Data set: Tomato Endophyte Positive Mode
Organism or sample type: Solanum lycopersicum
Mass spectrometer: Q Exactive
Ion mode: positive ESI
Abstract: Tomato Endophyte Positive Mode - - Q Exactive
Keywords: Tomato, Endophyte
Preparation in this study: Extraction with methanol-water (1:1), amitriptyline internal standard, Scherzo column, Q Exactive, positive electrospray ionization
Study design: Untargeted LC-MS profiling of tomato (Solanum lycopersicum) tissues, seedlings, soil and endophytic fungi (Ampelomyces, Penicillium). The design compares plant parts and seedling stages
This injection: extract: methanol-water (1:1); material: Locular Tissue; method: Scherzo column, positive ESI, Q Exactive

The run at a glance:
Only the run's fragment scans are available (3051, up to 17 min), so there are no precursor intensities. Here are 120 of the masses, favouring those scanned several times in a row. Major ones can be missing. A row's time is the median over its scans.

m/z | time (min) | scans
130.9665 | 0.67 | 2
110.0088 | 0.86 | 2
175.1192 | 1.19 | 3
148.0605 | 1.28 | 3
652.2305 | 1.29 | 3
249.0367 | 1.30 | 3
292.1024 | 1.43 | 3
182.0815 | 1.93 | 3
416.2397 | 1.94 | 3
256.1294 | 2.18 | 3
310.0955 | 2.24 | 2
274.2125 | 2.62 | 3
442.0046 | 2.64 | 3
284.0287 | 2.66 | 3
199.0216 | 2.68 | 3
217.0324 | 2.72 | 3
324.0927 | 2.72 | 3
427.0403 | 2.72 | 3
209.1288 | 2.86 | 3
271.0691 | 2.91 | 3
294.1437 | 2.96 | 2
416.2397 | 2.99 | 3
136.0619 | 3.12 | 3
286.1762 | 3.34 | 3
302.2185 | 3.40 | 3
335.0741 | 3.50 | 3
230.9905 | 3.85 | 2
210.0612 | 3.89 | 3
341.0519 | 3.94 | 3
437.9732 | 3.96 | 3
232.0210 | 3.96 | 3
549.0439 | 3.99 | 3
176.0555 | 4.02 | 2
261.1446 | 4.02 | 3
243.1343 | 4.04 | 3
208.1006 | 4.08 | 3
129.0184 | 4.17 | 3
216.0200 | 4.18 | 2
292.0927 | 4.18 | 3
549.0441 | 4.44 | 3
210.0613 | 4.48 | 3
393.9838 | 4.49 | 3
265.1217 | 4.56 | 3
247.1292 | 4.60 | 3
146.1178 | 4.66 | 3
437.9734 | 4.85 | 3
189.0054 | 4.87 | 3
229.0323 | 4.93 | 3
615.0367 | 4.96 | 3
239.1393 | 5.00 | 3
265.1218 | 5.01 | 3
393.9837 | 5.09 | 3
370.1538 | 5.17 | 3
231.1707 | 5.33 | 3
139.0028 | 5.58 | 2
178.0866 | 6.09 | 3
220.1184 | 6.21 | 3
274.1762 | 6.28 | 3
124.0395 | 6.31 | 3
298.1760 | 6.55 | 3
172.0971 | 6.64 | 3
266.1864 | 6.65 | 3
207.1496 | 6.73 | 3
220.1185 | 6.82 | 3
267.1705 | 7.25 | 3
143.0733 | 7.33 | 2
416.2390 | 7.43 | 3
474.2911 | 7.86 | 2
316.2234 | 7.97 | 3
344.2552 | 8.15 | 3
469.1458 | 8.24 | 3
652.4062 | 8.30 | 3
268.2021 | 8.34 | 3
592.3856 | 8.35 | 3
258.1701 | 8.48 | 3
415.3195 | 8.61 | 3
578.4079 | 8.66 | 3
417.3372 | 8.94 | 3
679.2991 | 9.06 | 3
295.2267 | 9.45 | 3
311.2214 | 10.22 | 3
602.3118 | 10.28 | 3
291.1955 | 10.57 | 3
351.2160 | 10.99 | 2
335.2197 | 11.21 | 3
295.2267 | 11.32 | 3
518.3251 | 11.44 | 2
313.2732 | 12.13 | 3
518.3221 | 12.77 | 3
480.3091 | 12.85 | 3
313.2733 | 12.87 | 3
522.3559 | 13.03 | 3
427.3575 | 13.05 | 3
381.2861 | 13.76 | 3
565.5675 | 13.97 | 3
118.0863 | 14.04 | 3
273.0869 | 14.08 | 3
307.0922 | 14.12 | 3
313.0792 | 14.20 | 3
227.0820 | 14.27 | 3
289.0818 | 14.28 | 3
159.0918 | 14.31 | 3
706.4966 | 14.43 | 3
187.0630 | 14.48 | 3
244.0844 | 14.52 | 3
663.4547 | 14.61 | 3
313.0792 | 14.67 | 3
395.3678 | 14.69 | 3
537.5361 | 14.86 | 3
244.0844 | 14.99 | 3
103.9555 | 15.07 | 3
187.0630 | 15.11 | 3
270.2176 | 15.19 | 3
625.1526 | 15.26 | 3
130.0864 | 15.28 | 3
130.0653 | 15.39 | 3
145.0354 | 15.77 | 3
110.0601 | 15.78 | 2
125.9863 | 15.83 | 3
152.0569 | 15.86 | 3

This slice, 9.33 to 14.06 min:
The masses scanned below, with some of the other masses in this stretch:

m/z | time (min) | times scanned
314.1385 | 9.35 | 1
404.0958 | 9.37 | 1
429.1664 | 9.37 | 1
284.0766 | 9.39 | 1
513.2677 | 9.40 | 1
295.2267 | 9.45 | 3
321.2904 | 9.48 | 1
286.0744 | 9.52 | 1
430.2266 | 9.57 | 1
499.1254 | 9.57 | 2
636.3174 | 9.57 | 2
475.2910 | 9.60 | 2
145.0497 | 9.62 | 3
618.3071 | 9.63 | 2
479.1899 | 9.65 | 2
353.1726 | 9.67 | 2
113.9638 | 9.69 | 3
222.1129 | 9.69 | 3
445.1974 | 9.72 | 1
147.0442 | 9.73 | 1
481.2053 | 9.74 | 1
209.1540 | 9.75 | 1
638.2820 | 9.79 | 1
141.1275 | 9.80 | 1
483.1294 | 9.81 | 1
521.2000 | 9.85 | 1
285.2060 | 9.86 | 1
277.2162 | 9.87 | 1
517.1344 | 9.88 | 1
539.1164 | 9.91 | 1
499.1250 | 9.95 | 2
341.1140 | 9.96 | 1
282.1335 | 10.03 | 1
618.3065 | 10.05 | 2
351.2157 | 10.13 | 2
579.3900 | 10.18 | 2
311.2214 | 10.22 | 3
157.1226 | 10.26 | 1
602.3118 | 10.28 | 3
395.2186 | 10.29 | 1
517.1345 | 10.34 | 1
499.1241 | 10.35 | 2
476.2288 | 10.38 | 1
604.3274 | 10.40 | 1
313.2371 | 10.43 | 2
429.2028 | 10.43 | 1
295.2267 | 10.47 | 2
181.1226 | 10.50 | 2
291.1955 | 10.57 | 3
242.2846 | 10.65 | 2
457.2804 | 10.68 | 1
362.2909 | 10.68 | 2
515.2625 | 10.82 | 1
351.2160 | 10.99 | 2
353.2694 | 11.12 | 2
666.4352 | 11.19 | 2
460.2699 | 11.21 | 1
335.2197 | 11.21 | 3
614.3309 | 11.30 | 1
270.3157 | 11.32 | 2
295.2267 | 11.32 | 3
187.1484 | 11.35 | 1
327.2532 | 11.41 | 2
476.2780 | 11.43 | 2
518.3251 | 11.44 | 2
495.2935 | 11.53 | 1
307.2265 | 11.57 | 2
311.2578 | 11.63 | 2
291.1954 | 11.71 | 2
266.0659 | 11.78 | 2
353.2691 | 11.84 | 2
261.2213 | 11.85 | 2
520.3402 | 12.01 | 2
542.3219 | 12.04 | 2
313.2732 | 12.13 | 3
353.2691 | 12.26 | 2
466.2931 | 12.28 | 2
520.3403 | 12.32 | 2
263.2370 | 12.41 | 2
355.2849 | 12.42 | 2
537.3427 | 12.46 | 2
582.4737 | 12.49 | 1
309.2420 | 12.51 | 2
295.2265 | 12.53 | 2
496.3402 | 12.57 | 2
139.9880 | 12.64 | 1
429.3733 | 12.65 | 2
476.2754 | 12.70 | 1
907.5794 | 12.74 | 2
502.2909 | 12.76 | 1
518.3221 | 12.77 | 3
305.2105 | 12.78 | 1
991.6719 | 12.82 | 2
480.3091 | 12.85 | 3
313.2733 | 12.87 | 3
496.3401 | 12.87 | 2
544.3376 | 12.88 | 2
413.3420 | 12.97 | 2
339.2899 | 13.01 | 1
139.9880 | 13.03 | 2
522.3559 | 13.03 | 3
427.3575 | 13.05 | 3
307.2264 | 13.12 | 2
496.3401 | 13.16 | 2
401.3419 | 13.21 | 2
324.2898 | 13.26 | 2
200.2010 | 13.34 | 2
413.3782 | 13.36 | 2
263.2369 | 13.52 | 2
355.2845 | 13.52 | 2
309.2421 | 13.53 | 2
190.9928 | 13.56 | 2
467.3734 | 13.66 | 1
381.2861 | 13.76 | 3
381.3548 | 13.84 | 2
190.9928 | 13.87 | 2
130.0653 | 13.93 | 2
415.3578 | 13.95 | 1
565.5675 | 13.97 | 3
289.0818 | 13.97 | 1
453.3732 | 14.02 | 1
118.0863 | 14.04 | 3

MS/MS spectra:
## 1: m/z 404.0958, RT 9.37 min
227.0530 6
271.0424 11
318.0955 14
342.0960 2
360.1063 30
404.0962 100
Ion C17H19NNaO9+, likely [M+Na]+ of C17H19NO9; structure open. Confidence 0.99. Likely class: Organooxygen compounds.
Annotated peaks:
404.0962 C17H19NNaO9+ precursor
360.1063 C16H19NNaO7+ (CO2 lost)
342.0960 C16H17NNaO6+ (CH2O3 lost)
318.0955 C14H17NNaO6+ (C3H2O3 lost)
271.0424 C9H12NaO8+
227.0530 C8H12NaO6+

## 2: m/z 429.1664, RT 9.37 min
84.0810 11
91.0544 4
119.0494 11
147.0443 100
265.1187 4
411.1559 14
Ion C22H25N2O7+, likely [M+H]+ of C22H24N2O7; structure open. Confidence 0.92.
Annotated peaks:
411.1559 C22H23N2O6+ (H2O lost)
147.0443 C9H7O2+
119.0494 C8H7O+
84.0810 C5H10N+

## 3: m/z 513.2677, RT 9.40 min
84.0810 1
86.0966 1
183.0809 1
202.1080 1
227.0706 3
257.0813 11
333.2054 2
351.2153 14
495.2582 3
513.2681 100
Ion C24H42NaO10+, likely [M+Na]+ of C24H42O10; structure open. Confidence 0.95.
Ranked candidates for C24H42O10 [M+Na]+:
Gliomasolide B, CCCCCC1CCCCCC(OC2OC(CO)C(O)C(O)C2O)CC(O)C(O)C=CC(=O)O1 0.28
something else 0.72
Annotated peaks:
513.2681 C24H42NaO10+ precursor
495.2582 C24H40NaO9+ (H2O lost)
351.2153 C18H32NaO5+
333.2054 C18H30NaO4+
257.0813 C15H13O4+
227.0706 C14H11O3+
183.0809 C13H11O+

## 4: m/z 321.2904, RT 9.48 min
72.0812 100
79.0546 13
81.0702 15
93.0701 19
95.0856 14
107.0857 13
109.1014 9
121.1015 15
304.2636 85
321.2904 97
Tentatively the lipid FA 16:3 amide of putrescine (C20H36N2O, [M+H]+). Confidence 0.62.
Annotated peaks:
321.2904 C20H37N2O+ precursor
304.2636 C20H34NO+ (NH3 lost)
121.1015 C9H13+
109.1014 C8H13+
107.0857 C8H11+
95.0856 C7H11+
93.0701 C7H9+
81.0702 C6H9+
79.0546 C6H7+
72.0812 C4H10N+

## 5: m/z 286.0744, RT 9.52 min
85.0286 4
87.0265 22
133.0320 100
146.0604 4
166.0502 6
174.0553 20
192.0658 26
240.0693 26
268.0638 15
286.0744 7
Ion C12H16NO5S+, likely [M+H]+ of C12H15NO5S; structure open. Confidence 0.99.
Ranked candidates for C12H15NO5S [M+H]+:
CSCCC(Nc1cc(C(=O)O)ccc1O)C(=O)O (in silico) 0.17
CSCCC(Nc1c(O)cccc1C(=O)O)C(=O)O (in silico) 0.03
something else 0.80
Annotated peaks:
286.0744 C12H16NO5S+ precursor
268.0638 C12H14NO4S+ (H2O lost)
240.0693 C11H14NO3S+ (CH2O2 lost)
192.0658 C10H10NO3+ (C2H6O2S lost)
174.0553 C10H8NO2+
166.0502 C8H8NO3+
133.0320 C5H9O2S+
87.0265 C4H7S+

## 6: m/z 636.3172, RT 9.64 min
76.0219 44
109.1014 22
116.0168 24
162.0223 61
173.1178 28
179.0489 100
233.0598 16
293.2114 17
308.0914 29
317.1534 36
Ion C28H50N3O11S+, likely [M+H]+ of C28H49N3O11S; structure open. Confidence 0.76. Likely class: Carboxylic acids and derivatives.
Annotated peaks:
293.2114 C18H29O3+
173.1178 C9H17O3+
162.0223 C5H8NO3S+
116.0168 C4H6NOS+
109.1014 C8H13+
76.0219 C2H6NS+

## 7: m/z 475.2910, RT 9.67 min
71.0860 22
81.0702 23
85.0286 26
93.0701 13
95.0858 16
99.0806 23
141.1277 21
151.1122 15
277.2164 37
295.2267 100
Best ion formula, uncertain: C24H43O9+. Confidence 0.76.
Annotated peaks:
295.2267 C18H31O3+
277.2164 C18H29O2+
151.1122 C10H15O+
141.1277 C9H17O+
99.0806 C6H11O+
95.0858 C7H11+
93.0701 C7H9+
85.0286 C4H5O2+
81.0702 C6H9+
71.0860 C5H11+

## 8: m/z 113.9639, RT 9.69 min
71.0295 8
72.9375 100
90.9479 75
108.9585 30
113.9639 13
Likely iron adduct ion: FeC2H4NO+. Confidence 0.97.

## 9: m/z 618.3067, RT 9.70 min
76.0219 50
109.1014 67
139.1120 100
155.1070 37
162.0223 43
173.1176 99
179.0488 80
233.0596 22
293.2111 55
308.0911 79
Comes out with scan 6, and together they fit one molecule, C28H49N3O11S, as [M+H]+ there and [M+H-H2O]+ here. So this ion is probably C28H48N3O10S+.
Annotated peaks:
293.2111 C18H29O3+
173.1176 C9H17O3+
162.0223 C5H8NO3S+
155.1070 C9H15O2+
139.1120 C9H15O+
109.1014 C8H13+
76.0219 C2H6NS+

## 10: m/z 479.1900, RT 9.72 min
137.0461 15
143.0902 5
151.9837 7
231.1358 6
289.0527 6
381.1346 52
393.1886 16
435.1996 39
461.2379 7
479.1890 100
Ion C22H32NaO10+, likely [M+Na]+ of C22H32O10; structure open.

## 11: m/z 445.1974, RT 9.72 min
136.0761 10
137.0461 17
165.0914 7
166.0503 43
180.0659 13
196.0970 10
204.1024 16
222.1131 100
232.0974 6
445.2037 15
Small ions: 137.0461 C5H5N4O+, 136.0761 C8H10NO+. No formula scored well. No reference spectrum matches.

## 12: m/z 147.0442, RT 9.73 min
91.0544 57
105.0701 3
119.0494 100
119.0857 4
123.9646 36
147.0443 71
Composition C9H7O2+; not identified further. Confidence 1.00.
Annotated peaks:
147.0443 C9H7O2+ precursor
119.0494 C8H7O+ (CO lost)
91.0544 C7H7+ (C2O2 lost)

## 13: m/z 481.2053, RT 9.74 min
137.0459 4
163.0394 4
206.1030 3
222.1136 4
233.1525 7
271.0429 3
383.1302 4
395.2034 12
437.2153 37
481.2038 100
Ion C22H34NaO10+, likely [M+Na]+ of C22H34O10; structure open. Confidence 0.94.
Annotated peaks:
481.2038 C22H34NaO10+ precursor
437.2153 C21H34NaO8+ (CO2 lost)
395.2034 C19H32NaO7+ (C3H2O3 lost)
271.0429 C9H12NaO8+
233.1525 C13H22NaO2+
163.0394 C9H7O3+

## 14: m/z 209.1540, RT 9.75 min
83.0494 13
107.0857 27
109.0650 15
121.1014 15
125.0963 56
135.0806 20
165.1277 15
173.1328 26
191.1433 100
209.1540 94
Composition C13H21O2+; not identified further. Confidence 1.00.
Annotated peaks:
209.1540 C13H21O2+ precursor
191.1433 C13H19O+ (H2O lost)
173.1328 C13H17+ (2 H2O lost)
165.1277 C11H17O+ (C2H4O lost)
135.0806 C9H11O+ (C4H10O lost)
125.0963 C8H13O+ (C5H8O lost)
121.1014 C9H13+ (C4H8O2 lost)
109.0650 C7H9O+
107.0857 C8H11+
83.0494 C5H7O+

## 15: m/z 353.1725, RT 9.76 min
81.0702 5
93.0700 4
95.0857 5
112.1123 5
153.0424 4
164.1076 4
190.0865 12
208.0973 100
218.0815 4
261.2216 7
Small ions: 112.1123 C7H14N+, 95.0857 C7H11+. No formula scored well. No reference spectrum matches.

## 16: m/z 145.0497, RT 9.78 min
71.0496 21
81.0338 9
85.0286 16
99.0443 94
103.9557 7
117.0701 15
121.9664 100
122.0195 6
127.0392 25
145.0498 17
Composition C6H9O4+; not identified further. Confidence 1.00.
Annotated peaks:
145.0498 C6H9O4+ precursor
127.0392 C6H7O3+ (H2O lost)
99.0443 C5H7O2+ (CH2O2 lost)
85.0286 C4H5O2+ (C2H4O2 lost)
81.0338 C5H5O+ (CH2O2 + H2O lost)
71.0496 C4H7O+ (C2H2O3 lost)

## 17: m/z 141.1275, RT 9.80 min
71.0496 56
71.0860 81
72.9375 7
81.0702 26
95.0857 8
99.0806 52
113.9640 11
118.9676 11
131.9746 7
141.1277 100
Composition C9H17O+; not identified further. Confidence 1.00.
Annotated peaks:
141.1277 C9H17O+ precursor
99.0806 C6H11O+ (C3H6 lost)
95.0857 C7H11+ (C2H6O lost)
81.0702 C6H9+ (C3H8O lost)
71.0860 C5H11+ (C4H6O lost)
71.0496 C4H7O+ (C5H10 lost)

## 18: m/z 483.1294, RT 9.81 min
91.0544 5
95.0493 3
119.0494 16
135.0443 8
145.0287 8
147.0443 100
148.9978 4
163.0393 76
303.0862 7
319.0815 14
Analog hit: 4-Caffeoyl-5-feruloylquinic acid | COc1cc(C=CC(=O)OC2CC(O)(C(=O)O)CC(O)C2OC(=O)C=Cc2ccc(O)c(O)c2)ccc1O | [M+H-H2O]+ | delta -30.0106 | -CH2O. That gives C25H23O10+. Treat the relationship as a lead only.
Annotated peaks:
319.0815 C16H15O7+
303.0862 C16H15O6+
163.0393 C9H7O3+
147.0443 C9H7O2+
145.0287 C9H5O2+
135.0443 C8H7O2+

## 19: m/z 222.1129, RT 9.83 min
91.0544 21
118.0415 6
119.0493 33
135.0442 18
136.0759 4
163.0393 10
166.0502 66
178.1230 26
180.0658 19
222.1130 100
Ion C12H16NO3+, likely [M+H]+ of C12H15NO3; structure open. Confidence 0.78.
Annotated peaks:
222.1130 C12H16NO3+ precursor
180.0658 C9H10NO3+ (C3H6 lost)
178.1230 C11H16NO+ (CO2 lost)
166.0502 C8H8NO3+ (C4H8 lost)
163.0393 C9H7O3+ (C3H9N lost)
136.0759 C8H10NO+ (C4H6O2 lost)
135.0442 C8H7O2+ (C4H9NO lost)
119.0493 C8H7O+
91.0544 C7H7+

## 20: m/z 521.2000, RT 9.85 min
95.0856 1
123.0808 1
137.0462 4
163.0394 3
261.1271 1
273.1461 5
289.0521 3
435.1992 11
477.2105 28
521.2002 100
Precursor loses CO2 to 477.2105, C3H2O3 to 435.1992. Small ions: 137.0462 C5H5N4O+. Formula candidates: C22H29N6O9+ 0.13. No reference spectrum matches. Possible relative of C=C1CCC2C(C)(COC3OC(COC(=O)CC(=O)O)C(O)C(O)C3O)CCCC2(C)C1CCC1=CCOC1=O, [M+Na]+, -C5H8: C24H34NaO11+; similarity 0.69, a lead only.

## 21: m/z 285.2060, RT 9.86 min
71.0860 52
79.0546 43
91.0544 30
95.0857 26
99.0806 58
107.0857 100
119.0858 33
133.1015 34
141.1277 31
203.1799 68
Ion C16H29O4+, likely [M+H]+ of C16H28O4; structure open. Confidence 0.81.
Annotated peaks:
203.1799 C15H23+
141.1277 C9H17O+
133.1015 C10H13+
119.0858 C9H11+
107.0857 C8H11+
99.0806 C6H11O+
95.0857 C7H11+
91.0544 C7H7+
79.0546 C6H7+
71.0860 C5H11+

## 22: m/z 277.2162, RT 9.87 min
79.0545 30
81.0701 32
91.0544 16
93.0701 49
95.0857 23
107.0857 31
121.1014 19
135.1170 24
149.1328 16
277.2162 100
Composition C18H29O2+; not identified further. May be an in-source fragment. Confidence 1.00.
Annotated peaks:
277.2162 C18H29O2+ precursor
149.1328 C11H17+
135.1170 C10H15+
121.1014 C9H13+
107.0857 C8H11+
95.0857 C7H11+
93.0701 C7H9+
91.0544 C7H7+
81.0701 C6H9+
79.0545 C6H7+

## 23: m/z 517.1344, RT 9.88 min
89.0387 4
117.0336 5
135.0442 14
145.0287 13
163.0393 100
Isochlorogenic acid A, O=C(C=Cc1ccc(O)c(O)c1)OC1CC(O)(C(=O)O)CC(OC(=O)C=Cc2ccc(O)c(O)c2)C1O or a close isomer (C25H24O12, [M+H]+). Confidence 0.95. Likely class: Organooxygen compounds.
Ranked candidates for C25H24O12 [M+H]+:
Isochlorogenic acid A, O=C(C=Cc1ccc(O)c(O)c1)OC1CC(O)(C(=O)O)CC(OC(=O)C=Cc2ccc(O)c(O)c2)C1O 0.42
3,4-di-O-caffeoylquinic acid, O=C(C=Cc1ccc(O)c(O)c1)OC1CC(O)(C(=O)O)CC(O)C1OC(=O)C=Cc1ccc(O)c(O)c1 0.17
Cynarin, O=C(C=Cc1ccc(O)c(O)c1)OC1CC(OC(=O)C=Cc2ccc(O)c(O)c2)(C(=O)O)CC(O)C1O 0.13
1,4-Dicaffeoylquinic acid, O=C(C=Cc1ccc(O)c(O)c1)OC1C(O)CC(OC(=O)C=Cc2ccc(O)c(O)c2)(C(=O)O)CC1O 0.06
something else 0.22
Annotated peaks:
163.0393 C9H7O3+
145.0287 C9H5O2+
135.0442 C8H7O2+
117.0336 C8H5O+

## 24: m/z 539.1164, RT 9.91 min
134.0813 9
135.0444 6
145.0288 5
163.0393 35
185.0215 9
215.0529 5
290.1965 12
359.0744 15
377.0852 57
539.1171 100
Elutes with scan 23, and together they fit one molecule, C25H24O12, as [M+H]+ there and [M+Na]+ here. [M+Na]+ of C25H24O12; probably Isochlorogenic acid A, O=C(C=Cc1ccc(O)c(O)c1)OC1CC(O)(C(=O)O)CC(OC(=O)C=Cc2ccc(O)c(O)c2)C1O or a near isomer. Confidence 0.90. Likely class: Organooxygen compounds.
Ranked candidates for C25H24O12 [M+Na]+:
Isochlorogenic acid A, O=C(C=Cc1ccc(O)c(O)c1)OC1CC(O)(C(=O)O)CC(OC(=O)C=Cc2ccc(O)c(O)c2)C1O 0.29
3,4-di-O-caffeoylquinic acid, O=C(C=Cc1ccc(O)c(O)c1)OC1CC(O)(C(=O)O)CC(O)C1OC(=O)C=Cc1ccc(O)c(O)c1 0.10
Cynarin, O=C(C=Cc1ccc(O)c(O)c1)OC1CC(OC(=O)C=Cc2ccc(O)c(O)c2)(C(=O)O)CC(O)C1O 0.08
1,4-Dicaffeoylquinic acid, O=C(C=Cc1ccc(O)c(O)c1)OC1C(O)CC(OC(=O)C=Cc2ccc(O)c(O)c2)(C(=O)O)CC1O 0.04
something else 0.49
Annotated peaks:
539.1171 C25H24NaO12+ precursor
377.0852 C16H18NaO9+
359.0744 C16H16NaO8+
215.0529 C7H12NaO6+
185.0215 C9H6NaO3+
163.0393 C9H7O3+
145.0288 C9H5O2+
135.0444 C8H7O2+

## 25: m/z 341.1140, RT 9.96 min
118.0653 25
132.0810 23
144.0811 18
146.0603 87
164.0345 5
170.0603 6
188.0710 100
Ion C18H17N2O5+, likely [M+H]+ of C18H16N2O5; structure open. Confidence 1.00. Likely class: Carboxylic acids and derivatives.
Ranked candidates for C18H16N2O5 [M+H]+:
O=C(O)c1ccc(O)c(NC(Cc2c[nH]c3ccccc23)C(=O)O)c1 0.21
something else 0.79
Annotated peaks:
188.0710 C11H10NO2+
170.0603 C11H8NO+
164.0345 C8H6NO3+
146.0603 C9H8NO+
144.0811 C10H10N+
132.0810 C9H10N+
118.0653 C8H8N+

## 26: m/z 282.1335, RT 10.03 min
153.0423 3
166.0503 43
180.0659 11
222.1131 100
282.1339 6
Best ion formula, uncertain: C14H20NO5+. Confidence 0.88. Likely class: Carboxylic acids and derivatives.
Annotated peaks:
282.1339 C14H20NO5+ precursor
222.1131 C12H16NO3+ (C2H4O2 lost)
180.0659 C9H10NO3+
166.0503 C8H8NO3+

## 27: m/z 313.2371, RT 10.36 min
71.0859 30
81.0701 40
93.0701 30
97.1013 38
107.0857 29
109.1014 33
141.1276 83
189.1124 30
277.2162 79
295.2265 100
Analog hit: 8-hydroxy-8-(3-octyloxiran-2-yl)octanoic acid | CCCCCCCCC1OC1C(O)CCCCCCC(=O)O | [M+H-H2O]+ | delta +15.9949 | +O. That gives C18H33O4+. The scaffold is a hypothesis.
Annotated peaks:
295.2265 C18H31O3+ (H2O lost)
277.2162 C18H29O2+ (2 H2O lost)
141.1276 C9H17O+
109.1014 C8H13+
107.0857 C8H11+
97.1013 C7H13+
93.0701 C7H9+
81.0701 C6H9+
71.0859 C5H11+

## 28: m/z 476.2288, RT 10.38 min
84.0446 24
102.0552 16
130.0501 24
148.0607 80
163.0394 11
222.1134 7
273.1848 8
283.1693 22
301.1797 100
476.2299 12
Composition C25H34NO8+; not identified further. Confidence 0.92.
Annotated peaks:
476.2299 C25H34NO8+ precursor
301.1797 C19H25O3+
283.1693 C19H23O2+
273.1848 C18H25O2+
222.1134 C12H16NO3+
163.0394 C9H7O3+
148.0607 C5H10NO4+
130.0501 C5H8NO3+
102.0552 C4H8NO2+
84.0446 C4H6NO+

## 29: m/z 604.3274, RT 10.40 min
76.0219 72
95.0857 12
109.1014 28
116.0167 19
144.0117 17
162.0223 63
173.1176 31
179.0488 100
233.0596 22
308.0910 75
Best ion formula, uncertain: C28H50N3O9S+. Confidence 0.69. Likely class: Carboxylic acids and derivatives.
Annotated peaks:
308.0910 C10H18N3O6S+
173.1176 C9H17O3+
162.0223 C5H8NO3S+
144.0117 C5H6NO2S+
116.0167 C4H6NOS+
109.1014 C8H13+
95.0857 C7H11+
76.0219 C2H6NS+

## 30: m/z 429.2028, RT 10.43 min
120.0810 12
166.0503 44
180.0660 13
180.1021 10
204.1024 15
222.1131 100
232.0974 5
Ion C23H29N2O6+, likely [M+H]+ of C23H28N2O6; structure open. Confidence 0.99. Likely class: Carboxylic acids and derivatives.
Annotated peaks:
232.0974 C13H14NO3+
222.1131 C12H16NO3+
204.1024 C12H14NO2+
180.1021 C10H14NO2+
180.0660 C9H10NO3+
166.0503 C8H8NO3+
120.0810 C8H10N+

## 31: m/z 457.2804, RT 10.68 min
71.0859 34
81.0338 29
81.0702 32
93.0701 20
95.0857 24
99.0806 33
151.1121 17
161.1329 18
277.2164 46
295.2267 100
Composition C24H41O8+; not identified further. Confidence 0.93.
Annotated peaks:
295.2267 C18H31O3+
277.2164 C18H29O2+
161.1329 C12H17+
151.1121 C10H15O+
99.0806 C6H11O+
95.0857 C7H11+
93.0701 C7H9+
81.0702 C6H9+
81.0338 C5H5O+
71.0859 C5H11+

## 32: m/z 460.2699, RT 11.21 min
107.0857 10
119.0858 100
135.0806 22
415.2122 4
Precursor ion composition C26H38NO6+; no structure assigned.
Annotated peaks:
135.0806 C9H11O+
119.0858 C9H11+
107.0857 C8H11+

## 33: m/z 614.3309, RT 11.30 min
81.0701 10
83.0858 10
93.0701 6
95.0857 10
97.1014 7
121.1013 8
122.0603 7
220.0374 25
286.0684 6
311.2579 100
Composition C27H53NO12P+; not identified further. Confidence 0.97. Likely class: Glycerophospholipids.
Annotated peaks:
311.2579 C19H35O3+
286.0684 C8H17NO8P+
220.0374 C7H11NO5P+
122.0603 C7H8NO+
121.1013 C9H13+
97.1014 C7H13+
95.0857 C7H11+
93.0701 C7H9+
83.0858 C6H11+
81.0701 C6H9+

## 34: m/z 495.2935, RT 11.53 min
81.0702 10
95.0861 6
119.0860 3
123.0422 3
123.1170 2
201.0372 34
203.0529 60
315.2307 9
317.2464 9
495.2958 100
Ion C25H44NaO8+, likely [M+Na]+ of C25H44O8; structure open. Confidence 0.98.
Annotated peaks:
495.2958 C25H44NaO8+ precursor
317.2464 C19H34NaO2+
315.2307 C19H32NaO2+
203.0529 C6H12NaO6+
201.0372 C6H10NaO6+
123.0422 C5H8NaO2+
119.0860 C9H11+
95.0861 C7H11+
81.0702 C6H9+

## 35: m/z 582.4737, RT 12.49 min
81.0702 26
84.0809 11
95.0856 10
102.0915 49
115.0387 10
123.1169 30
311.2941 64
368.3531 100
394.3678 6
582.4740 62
Composition C34H64NO6+; not identified further. Confidence 0.93.
Annotated peaks:
582.4740 C34H64NO6+ precursor
394.3678 C25H48NO2+
368.3531 C23H46NO2+
311.2941 C20H39O2+
123.1169 C9H15+
115.0387 C5H7O3+
102.0915 C5H12NO+
95.0856 C7H11+
84.0809 C5H10N+
81.0702 C6H9+

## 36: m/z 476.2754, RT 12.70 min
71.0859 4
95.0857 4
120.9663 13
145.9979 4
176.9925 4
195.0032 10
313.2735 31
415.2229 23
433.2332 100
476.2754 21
Lipid LPE 16:0 (C21H44NO7P, [M+Na]+), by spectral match.
Annotated peaks:
476.2754 C21H44NNaO7P+ precursor
433.2332 C19H39NaO7P+ (C2H5N lost)
415.2229 C19H37NaO6P+ (C2H7NO lost)
313.2735 C19H37O3+
195.0032 C3H9NaO6P+
176.9925 C3H7NaO5P+
145.9979 C2H6NNaO3P+
95.0857 C7H11+
71.0859 C5H11+

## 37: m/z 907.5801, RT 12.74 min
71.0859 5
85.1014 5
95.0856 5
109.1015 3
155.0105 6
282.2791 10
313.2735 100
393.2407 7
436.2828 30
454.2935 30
Elutes with scan 36, and together they fit one molecule, C21H44NO7P, as [M+Na]+ there and [2M+H]+ here. So this ion is probably C42H89N2O14P2+.
Annotated peaks:
454.2935 C21H45NO7P+
436.2828 C21H43NO6P+
393.2407 C19H38O6P+
313.2735 C19H37O3+
282.2791 C18H36NO+
155.0105 C3H8O5P+
95.0856 C7H11+
85.1014 C6H13+
71.0859 C5H11+

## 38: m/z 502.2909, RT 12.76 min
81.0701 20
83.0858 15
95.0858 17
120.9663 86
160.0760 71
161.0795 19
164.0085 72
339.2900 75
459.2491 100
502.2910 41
Composition C23H46NNaO7P+; not identified further. Confidence 1.00. Likely class: Glycerophospholipids.
Annotated peaks:
502.2910 C23H46NNaO7P+ precursor
459.2491 C21H41NaO7P+ (C2H5N lost)
339.2900 C21H39O3+
164.0085 C2H8NNaO4P+
160.0760 C10H10NO+
95.0858 C7H11+
83.0858 C6H11+
81.0701 C6H9+

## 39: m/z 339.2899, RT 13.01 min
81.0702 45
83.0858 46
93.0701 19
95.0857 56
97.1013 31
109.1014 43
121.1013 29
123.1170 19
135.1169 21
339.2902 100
Composition C21H39O3+; not identified further. Confidence 1.00. Likely class: Glycerolipids.
Annotated peaks:
339.2902 C21H39O3+ precursor
135.1169 C10H15+
123.1170 C9H15+
121.1013 C9H13+
109.1014 C8H13+
97.1013 C7H13+
95.0857 C7H11+
93.0701 C7H9+
83.0858 C6H11+
81.0702 C6H9+

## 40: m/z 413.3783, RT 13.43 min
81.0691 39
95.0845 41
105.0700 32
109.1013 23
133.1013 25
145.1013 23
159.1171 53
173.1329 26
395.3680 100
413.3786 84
Composition C29H49O+; not identified further. Confidence 1.00.
Annotated peaks:
413.3786 C29H49O+ precursor
395.3680 C29H47+ (H2O lost)
173.1329 C13H17+
159.1171 C12H15+
145.1013 C11H13+
133.1013 C10H13+
109.1013 C8H13+
105.0700 C8H9+
81.0691 C6H9+

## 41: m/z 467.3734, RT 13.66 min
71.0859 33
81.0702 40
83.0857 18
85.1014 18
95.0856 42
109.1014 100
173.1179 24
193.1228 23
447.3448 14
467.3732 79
Level 4: C28H50O5 | [M+H]+.
Annotated peaks:
467.3732 C28H51O5+ precursor
193.1228 C12H17O2+
173.1179 C9H17O3+
109.1014 C8H13+
95.0856 C7H11+
85.1014 C6H13+
83.0857 C6H11+
81.0702 C6H9+
71.0859 C5H11+

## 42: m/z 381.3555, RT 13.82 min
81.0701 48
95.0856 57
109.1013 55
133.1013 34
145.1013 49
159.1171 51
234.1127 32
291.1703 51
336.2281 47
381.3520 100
Small ions: 159.1171 C12H15+, 145.1013 C11H13+, 133.1013 C10H13+, 109.1013 C8H13+, 95.0856 C7H11+, 81.0701 C6H9+. No formula scored well. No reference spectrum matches.

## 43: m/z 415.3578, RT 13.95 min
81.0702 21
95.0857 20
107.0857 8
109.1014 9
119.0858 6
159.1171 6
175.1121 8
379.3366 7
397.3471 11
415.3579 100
Ion C28H47O2+, likely [M+H]+ of C28H46O2; structure open. Confidence 0.92. Likely class: Steroids and steroid derivatives.
Ranked candidates for C28H46O2 [M+H]+:
CCC(CCCC1CCC2C3C(=O)C=C4CC(O)CCC4(C)C3CCC12C)C(C)C 0.09
7-Ketocampesterol, CC(C)C(C)CCC(C)C1CCC2C3C(=O)C=C4CC(O)CCC4(C)C3CCC12C 0.07
CC(C)C(C)CCC(C)C1CCC2C3C(C=O)=C4CC(O)CCC4(C)C3CCC12C 0.04
C=C1C(=CC=C2CCCC3(C)C2CCC3C(C)CCC(C)C(C)C)CC(O)CC1O 0.04
something else 0.76
Annotated peaks:
415.3579 C28H47O2+ precursor
397.3471 C28H45O+ (H2O lost)
379.3366 C28H43+ (2 H2O lost)
175.1121 C12H15O+
159.1171 C12H15+
119.0858 C9H11+
109.1014 C8H13+
107.0857 C8H11+
95.0857 C7H11+
81.0702 C6H9+

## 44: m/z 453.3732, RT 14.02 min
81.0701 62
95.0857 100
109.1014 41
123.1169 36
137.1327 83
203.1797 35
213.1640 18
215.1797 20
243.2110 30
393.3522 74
Composition C31H49O2+; not identified further. Confidence 1.00.
Annotated peaks:
393.3522 C29H45+ (C2H4O2 lost)
243.2110 C18H27+
215.1797 C16H23+
213.1640 C16H21+
203.1797 C15H23+
137.1327 C10H17+
123.1169 C9H15+
109.1014 C8H13+
95.0857 C7H11+
81.0701 C6H9+

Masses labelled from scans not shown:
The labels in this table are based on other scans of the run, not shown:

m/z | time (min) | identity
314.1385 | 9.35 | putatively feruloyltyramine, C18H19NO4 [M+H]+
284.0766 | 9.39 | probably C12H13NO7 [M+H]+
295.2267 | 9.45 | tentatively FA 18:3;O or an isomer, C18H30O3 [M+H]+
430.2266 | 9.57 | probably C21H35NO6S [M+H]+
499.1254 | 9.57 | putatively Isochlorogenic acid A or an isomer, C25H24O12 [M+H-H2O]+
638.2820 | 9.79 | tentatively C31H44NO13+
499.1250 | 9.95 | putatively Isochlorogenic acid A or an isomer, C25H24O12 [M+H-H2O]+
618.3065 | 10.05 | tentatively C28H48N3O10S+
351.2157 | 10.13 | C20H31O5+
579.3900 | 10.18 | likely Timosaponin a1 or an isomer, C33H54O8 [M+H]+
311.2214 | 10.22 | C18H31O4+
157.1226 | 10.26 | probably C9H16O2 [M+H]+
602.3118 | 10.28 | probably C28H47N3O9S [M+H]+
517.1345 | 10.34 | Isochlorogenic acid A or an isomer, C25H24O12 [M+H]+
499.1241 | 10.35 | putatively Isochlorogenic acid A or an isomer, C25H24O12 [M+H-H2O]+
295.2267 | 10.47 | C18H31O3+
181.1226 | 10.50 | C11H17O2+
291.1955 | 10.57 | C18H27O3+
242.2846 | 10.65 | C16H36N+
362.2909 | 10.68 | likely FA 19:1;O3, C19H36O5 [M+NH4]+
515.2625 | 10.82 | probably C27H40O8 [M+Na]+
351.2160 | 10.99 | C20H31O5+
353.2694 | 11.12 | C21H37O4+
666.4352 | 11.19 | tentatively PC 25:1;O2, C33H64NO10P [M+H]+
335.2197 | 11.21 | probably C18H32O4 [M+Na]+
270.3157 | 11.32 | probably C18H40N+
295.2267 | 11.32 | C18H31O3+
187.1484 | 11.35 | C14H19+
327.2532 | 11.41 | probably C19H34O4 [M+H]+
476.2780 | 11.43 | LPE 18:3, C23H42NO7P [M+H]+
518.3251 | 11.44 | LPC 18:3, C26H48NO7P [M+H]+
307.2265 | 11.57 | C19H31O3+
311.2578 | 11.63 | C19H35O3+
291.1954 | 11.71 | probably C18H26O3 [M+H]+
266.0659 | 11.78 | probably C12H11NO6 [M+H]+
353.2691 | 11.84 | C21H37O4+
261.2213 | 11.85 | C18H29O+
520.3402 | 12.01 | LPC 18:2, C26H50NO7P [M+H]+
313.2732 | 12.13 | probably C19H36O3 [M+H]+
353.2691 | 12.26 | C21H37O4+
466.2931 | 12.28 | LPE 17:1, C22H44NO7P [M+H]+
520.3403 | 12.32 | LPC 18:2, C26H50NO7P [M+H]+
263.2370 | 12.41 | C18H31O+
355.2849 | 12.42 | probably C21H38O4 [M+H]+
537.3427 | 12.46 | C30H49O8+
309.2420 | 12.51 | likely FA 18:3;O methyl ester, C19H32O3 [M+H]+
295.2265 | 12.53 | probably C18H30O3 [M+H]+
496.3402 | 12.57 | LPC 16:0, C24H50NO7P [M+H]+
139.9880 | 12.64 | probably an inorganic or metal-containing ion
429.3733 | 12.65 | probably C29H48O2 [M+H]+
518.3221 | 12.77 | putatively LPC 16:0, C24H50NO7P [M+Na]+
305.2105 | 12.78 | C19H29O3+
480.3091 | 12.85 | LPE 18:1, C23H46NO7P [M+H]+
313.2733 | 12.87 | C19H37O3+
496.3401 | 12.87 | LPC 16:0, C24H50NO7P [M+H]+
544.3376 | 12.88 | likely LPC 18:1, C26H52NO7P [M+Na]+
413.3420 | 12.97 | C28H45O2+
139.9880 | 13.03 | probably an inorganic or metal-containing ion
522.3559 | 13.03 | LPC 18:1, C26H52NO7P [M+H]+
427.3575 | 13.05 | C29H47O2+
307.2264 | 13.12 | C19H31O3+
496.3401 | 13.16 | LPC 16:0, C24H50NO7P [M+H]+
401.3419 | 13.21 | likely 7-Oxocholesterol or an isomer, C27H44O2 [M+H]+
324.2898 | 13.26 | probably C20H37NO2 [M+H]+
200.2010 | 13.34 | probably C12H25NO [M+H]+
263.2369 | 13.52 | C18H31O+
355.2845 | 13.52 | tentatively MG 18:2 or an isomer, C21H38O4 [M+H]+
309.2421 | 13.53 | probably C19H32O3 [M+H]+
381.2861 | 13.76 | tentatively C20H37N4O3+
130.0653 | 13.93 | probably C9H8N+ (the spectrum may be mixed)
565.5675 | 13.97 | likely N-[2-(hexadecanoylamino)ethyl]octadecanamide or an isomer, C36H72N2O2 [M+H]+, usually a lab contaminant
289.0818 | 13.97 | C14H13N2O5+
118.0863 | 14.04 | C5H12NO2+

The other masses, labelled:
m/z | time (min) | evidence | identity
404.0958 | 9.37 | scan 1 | probably C17H19NO9 [M+Na]+
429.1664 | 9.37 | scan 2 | probably C22H24N2O7 [M+H]+
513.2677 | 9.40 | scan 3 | probably C24H42O10 [M+Na]+
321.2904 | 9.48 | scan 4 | tentatively FA 16:3 amide of putrescine, C20H36N2O [M+H]+
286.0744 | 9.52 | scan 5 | probably C12H15NO5S [M+H]+
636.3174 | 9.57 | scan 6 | probably C28H49N3O11S [M+H]+
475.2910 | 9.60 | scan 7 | tentatively C24H43O9+
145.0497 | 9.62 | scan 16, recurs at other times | C6H9O4+ (perhaps background, or a peak's tail)
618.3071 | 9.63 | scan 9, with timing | probably [M+H-H2O]+ of the molecule that gives 636.3174 (C28H49N3O11S)
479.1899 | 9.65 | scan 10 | probably C22H32O10 [M+Na]+
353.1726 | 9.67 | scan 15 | unknown
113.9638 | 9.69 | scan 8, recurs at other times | probably an iron adduct ion (perhaps background, or a peak's tail)
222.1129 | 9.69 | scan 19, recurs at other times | probably C12H15NO3 [M+H]+ (perhaps background, or a peak's tail)
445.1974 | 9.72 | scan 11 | unknown
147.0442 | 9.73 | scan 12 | C9H7O2+
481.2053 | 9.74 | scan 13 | probably C22H34O10 [M+Na]+
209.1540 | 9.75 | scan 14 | C13H21O2+
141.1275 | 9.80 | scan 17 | C9H17O+
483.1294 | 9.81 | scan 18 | C25H23O10+
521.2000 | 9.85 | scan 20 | unknown
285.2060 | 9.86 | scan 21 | probably C16H28O4 [M+H]+
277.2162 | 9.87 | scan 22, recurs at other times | C18H29O2+ (perhaps background, or a peak's tail)
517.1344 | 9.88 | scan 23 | Isochlorogenic acid A or an isomer, C25H24O12 [M+H]+
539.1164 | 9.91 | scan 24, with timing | probably [M+Na]+ of the molecule that gives 517.1344 (Isochlorogenic acid A or an isomer)
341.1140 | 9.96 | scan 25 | probably C18H16N2O5 [M+H]+
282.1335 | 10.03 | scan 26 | tentatively C14H20NO5+
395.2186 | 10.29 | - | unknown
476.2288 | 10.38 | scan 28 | C25H34NO8+
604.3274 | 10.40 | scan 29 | tentatively C28H50N3O9S+
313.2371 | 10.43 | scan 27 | C18H33O4+
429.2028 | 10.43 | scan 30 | probably C23H28N2O6 [M+H]+
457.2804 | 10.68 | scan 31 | C24H41O8+
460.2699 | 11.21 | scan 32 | C26H38NO6+
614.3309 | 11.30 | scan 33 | C27H53NO12P+
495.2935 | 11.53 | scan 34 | probably C25H44O8 [M+Na]+
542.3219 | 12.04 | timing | probably [M+Na]+ of the molecule that gives 520.3402 (LPC 18:2)
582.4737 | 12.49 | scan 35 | C34H64NO6+
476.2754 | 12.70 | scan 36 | putatively LPE 16:0, C21H44NO7P [M+Na]+
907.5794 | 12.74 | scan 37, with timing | probably [2M+H]+ of the molecule that gives 476.2754 (putatively LPE 16:0)
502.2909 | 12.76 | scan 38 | C23H46NNaO7P+
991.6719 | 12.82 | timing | probably [2M+H]+ of the molecule that gives 496.3401 (LPC 16:0)
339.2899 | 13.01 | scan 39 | C21H39O3+
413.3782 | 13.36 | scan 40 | C29H49O+
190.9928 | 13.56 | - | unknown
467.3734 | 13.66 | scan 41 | probably C28H50O5 [M+H]+
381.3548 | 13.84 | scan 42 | unknown
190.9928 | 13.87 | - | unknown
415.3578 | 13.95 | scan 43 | probably C28H46O2 [M+H]+
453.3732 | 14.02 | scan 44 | C31H49O2+

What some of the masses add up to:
- At 9.57 min, 2 masses probably come from one molecule, C28H49N3O11S: 636.3174 [M+H]+ and 618.3071 [M+H-H2O]+.
- At 9.88 min, 2 masses probably come from one molecule, Isochlorogenic acid A or an isomer (C25H24O12): 517.1344 [M+H]+ and 539.1164 [M+Na]+.
- At 12.01 min, 2 masses probably come from one molecule, LPC 18:2 (C26H50NO7P): 520.3402 [M+H]+ and 542.3219 [M+Na]+.
- At 12.70 min, 2 masses probably come from one molecule, putatively LPE 16:0 (C21H44NO7P): 476.2754 [M+Na]+ and 907.5794 [2M+H]+.
- At 12.87 min, 2 masses probably come from one molecule, LPC 16:0 (C24H50NO7P): 496.3401 [M+H]+ and 991.6719 [2M+H]+.